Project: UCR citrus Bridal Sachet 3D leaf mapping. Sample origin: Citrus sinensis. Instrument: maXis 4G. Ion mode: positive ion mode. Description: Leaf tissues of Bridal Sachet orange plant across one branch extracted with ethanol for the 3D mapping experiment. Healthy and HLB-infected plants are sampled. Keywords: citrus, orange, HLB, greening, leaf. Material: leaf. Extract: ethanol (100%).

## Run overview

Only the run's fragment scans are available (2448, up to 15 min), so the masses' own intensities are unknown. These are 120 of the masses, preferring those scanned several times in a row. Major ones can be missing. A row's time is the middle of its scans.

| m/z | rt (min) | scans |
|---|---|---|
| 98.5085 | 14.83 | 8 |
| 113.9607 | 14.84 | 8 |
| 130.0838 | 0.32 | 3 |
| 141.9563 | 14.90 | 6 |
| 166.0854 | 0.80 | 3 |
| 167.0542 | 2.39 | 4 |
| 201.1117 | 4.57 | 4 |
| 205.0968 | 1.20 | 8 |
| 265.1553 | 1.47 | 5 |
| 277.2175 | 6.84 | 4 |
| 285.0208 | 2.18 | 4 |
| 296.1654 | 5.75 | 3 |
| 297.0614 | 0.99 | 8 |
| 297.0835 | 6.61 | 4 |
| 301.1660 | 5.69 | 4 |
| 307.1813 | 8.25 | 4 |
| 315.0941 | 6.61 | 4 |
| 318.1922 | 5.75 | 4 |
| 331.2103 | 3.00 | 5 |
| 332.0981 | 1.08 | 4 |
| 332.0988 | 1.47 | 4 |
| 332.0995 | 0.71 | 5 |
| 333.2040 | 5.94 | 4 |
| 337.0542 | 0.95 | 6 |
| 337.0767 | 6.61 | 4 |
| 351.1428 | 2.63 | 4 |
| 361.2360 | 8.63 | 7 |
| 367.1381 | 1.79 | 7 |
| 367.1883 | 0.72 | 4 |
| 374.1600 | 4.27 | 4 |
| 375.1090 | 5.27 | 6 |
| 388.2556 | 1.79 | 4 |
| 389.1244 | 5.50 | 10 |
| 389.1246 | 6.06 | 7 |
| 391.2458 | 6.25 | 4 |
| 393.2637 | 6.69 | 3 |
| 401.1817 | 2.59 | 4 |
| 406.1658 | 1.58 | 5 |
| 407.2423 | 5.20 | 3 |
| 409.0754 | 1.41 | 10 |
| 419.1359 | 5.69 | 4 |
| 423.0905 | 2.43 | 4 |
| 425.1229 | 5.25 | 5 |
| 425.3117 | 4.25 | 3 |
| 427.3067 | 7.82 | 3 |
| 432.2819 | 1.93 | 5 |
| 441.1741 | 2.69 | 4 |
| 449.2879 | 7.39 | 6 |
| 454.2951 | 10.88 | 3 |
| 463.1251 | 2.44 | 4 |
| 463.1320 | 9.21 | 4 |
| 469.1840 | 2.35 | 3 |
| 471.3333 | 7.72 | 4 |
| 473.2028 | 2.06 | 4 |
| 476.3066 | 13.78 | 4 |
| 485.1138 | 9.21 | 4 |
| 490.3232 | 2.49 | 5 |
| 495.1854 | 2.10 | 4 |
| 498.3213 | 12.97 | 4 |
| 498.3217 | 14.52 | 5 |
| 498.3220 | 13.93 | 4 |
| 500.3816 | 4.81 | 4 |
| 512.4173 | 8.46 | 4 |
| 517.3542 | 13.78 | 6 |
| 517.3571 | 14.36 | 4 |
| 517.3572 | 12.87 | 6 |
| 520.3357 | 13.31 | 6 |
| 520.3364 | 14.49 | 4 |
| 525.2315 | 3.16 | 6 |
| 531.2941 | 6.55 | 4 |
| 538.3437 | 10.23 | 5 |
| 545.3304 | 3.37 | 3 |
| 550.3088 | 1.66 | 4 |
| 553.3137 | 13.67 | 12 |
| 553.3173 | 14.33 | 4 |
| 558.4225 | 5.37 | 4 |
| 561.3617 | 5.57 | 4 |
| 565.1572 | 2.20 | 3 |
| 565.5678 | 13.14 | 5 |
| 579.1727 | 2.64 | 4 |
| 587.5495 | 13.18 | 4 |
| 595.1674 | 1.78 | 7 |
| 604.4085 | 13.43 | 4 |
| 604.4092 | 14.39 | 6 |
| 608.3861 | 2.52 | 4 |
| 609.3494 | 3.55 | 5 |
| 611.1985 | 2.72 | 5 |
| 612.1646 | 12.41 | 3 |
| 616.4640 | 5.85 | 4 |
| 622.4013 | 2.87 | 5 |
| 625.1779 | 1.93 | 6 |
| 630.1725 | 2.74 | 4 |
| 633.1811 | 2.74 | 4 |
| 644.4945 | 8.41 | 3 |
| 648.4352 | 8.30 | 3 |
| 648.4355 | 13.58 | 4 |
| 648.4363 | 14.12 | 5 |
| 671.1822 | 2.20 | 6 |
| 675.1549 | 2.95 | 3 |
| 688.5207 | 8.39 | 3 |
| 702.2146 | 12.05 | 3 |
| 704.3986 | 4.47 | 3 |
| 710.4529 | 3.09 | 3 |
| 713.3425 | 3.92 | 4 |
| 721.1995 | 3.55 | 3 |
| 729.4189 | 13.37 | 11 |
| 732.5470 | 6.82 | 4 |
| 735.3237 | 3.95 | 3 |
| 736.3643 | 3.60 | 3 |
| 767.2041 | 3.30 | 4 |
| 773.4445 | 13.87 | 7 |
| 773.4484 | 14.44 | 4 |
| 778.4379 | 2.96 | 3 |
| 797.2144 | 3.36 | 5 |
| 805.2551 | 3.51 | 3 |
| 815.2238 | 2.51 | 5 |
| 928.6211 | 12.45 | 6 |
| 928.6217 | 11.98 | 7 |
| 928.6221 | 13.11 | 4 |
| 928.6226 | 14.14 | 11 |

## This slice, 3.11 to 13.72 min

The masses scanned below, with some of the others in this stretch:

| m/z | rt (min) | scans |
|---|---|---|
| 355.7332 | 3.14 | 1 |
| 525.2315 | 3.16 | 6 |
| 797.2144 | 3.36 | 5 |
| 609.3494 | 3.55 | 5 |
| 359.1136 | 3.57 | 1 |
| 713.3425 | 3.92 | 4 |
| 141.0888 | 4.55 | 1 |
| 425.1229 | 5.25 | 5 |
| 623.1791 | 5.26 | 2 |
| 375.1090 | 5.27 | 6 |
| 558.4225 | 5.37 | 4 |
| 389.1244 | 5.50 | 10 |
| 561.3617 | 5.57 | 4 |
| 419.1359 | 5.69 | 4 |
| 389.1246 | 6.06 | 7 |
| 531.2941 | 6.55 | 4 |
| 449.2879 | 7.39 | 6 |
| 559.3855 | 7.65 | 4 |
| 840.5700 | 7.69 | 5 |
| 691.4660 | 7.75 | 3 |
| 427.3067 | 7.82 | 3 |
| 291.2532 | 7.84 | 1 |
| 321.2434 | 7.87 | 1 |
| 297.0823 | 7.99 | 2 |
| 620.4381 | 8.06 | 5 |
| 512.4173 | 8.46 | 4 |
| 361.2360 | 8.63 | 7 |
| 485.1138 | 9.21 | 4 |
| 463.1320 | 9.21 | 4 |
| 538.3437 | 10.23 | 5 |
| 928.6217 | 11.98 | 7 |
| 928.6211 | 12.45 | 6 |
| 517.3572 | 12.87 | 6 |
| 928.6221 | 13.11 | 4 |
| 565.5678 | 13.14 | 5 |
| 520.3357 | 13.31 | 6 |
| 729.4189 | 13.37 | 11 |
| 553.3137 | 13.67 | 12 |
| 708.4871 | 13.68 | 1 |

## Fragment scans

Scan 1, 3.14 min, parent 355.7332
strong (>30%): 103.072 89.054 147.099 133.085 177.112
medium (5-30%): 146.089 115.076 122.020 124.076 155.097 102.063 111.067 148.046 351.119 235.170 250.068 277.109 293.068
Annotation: Low-mass fragments fit 133.085 C6H13O3+, 124.076 C7H10NO+.

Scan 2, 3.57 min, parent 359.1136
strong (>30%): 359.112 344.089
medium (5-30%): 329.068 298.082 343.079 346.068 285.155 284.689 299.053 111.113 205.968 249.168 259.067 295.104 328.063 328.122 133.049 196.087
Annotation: C19H19O7+; most likely C19H18O7 as [M+H]+. No structure assigned.

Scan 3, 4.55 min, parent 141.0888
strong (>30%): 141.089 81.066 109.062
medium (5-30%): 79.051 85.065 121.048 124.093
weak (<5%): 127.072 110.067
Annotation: Tentative formulas, best first: C6H14NaO2+ 0.12. Losses from the precursor: CH4O to 109.062, C2H4O2 to 81.066. Low-mass fragments fit 85.065 C5H9O+.

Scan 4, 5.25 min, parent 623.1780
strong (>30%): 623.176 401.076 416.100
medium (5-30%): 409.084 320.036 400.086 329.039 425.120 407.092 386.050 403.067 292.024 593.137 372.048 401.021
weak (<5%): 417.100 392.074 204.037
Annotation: Tentative formulas, best first: C24H35N2O15S+ 0.17.

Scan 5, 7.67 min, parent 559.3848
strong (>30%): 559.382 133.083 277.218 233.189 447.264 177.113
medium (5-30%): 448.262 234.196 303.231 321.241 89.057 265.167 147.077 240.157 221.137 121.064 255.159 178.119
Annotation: Ion formula probably C30H55O9+. A better scan would help confirm this.

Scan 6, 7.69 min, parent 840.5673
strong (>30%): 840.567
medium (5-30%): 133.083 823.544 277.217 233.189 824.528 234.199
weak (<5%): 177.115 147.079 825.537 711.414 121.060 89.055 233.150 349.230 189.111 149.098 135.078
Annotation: The ion is C42H82NO15+. A better scan would help confirm this.

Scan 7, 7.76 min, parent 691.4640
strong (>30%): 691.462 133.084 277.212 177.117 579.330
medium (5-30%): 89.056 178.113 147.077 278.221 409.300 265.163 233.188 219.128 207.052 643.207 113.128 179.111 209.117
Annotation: Ion formula probably C36H67O12+. A better scan would help confirm this. Some main peaks are unassigned, so the spectrum may be mixed.

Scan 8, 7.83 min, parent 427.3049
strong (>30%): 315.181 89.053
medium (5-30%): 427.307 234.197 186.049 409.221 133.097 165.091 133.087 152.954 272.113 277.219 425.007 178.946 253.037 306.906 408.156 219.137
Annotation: Ion formula probably C24H43O6+. A better scan would help confirm this.

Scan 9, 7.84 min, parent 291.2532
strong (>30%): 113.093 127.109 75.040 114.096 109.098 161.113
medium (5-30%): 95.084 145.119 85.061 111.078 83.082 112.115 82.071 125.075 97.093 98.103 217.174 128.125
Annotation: Ion formula probably C16H35O4+. Some main peaks are unassigned, so the spectrum may be mixed.

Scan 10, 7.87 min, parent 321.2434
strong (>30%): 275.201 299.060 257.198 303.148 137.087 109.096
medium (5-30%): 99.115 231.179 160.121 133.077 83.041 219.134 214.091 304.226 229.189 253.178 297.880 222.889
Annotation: Losses from the precursor: C2H6O to 275.201.

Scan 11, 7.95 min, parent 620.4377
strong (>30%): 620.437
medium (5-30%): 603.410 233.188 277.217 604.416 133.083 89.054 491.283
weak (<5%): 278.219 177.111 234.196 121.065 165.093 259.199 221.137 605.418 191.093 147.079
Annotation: [M+NH4]+ of C32H58O10; best candidate, uncertain: Igepal CA, CC(C)(C)CC(C)(C)c1ccc(OCCOCCOCCOCCOCCOCCOCCOCCOCCO)cc1. Estimated probability 0.58.
Chance of each structure for C32H58O10 [M+NH4]+:
  Igepal CA, CC(C)(C)CC(C)(C)c1ccc(OCCOCCOCCOCCOCCOCCOCCOCCOCCO)cc1 (58%)
  CCCCCCCCc1ccc(OCCOCCOCCOCCOCCOCCOCCOCCOCCO)cc1 (13%)
  none of these (29%)
Peak formulas, by exact mass:
  620.437 precursor
  603.410 C32H59O10+ loss of NH3
  491.283 C24H43O10+ loss of C8H19N
  234.196 C16H26O+•
  233.188 C16H25O+
  221.137 C10H21O5+
  177.111 C8H17O4+
  121.065 C8H9O+

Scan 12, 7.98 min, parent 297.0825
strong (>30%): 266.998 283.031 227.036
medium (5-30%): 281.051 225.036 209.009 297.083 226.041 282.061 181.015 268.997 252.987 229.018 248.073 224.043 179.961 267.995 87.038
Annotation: Losses from the precursor: C5H8 to 229.018.

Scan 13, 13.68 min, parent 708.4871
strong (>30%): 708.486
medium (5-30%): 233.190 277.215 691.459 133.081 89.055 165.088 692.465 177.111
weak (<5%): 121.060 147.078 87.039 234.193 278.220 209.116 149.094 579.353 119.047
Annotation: Ion formula probably C36H70NO12+. A better scan would help confirm this. Estimated probability 0.71.
Peak formulas, by exact mass:
  708.486 precursor
  691.459 C36H67O12+ loss of NH3
  277.215 C18H29O2+
  233.190 C16H25O+
  209.116 C12H17O3+
  177.111 C8H17O4+

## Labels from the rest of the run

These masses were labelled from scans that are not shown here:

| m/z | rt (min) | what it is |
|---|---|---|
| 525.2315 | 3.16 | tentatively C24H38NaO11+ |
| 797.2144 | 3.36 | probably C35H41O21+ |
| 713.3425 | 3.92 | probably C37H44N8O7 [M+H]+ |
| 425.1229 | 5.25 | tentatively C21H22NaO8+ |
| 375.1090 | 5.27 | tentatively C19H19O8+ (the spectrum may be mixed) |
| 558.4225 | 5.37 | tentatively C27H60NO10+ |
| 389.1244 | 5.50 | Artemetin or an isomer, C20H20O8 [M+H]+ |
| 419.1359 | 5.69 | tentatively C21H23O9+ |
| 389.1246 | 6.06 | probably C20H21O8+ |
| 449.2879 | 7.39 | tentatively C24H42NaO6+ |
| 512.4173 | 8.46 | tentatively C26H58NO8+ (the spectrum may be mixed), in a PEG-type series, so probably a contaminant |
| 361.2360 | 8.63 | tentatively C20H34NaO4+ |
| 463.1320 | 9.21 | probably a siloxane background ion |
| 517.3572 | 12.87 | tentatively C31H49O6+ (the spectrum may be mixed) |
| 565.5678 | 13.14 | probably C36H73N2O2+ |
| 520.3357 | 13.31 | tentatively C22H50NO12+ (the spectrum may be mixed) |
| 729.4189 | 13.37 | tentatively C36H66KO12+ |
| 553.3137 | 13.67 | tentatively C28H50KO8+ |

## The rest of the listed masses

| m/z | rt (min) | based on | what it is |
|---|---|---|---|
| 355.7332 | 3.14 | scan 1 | not assigned |
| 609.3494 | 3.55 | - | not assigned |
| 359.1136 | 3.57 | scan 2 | probably C19H18O7 [M+H]+ |
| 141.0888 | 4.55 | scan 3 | not assigned |
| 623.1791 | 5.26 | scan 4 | not assigned |
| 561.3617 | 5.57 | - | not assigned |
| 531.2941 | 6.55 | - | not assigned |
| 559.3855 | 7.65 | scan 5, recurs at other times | tentatively C30H55O9+ (perhaps background, or a peak's tail) |
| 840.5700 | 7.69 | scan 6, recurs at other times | probably C42H82NO15+ (perhaps background, or a peak's tail) |
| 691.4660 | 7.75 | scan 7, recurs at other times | tentatively C36H67O12+ (the spectrum may be mixed) (perhaps background, or a peak's tail) |
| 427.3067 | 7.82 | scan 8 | tentatively C24H43O6+ |
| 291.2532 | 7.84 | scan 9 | tentatively C16H35O4+ (the spectrum may be mixed) |
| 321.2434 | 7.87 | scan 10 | not assigned |
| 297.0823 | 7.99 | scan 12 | not assigned |
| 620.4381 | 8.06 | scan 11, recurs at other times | tentatively Igepal CA, C32H58O10 [M+NH4]+, usually a lab contaminant (perhaps background, or a peak's tail) |
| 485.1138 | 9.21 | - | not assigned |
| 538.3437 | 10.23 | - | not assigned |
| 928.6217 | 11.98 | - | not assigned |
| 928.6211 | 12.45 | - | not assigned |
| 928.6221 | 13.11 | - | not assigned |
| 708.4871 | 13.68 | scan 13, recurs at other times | tentatively C36H70NO12+ (perhaps background, or a peak's tail) |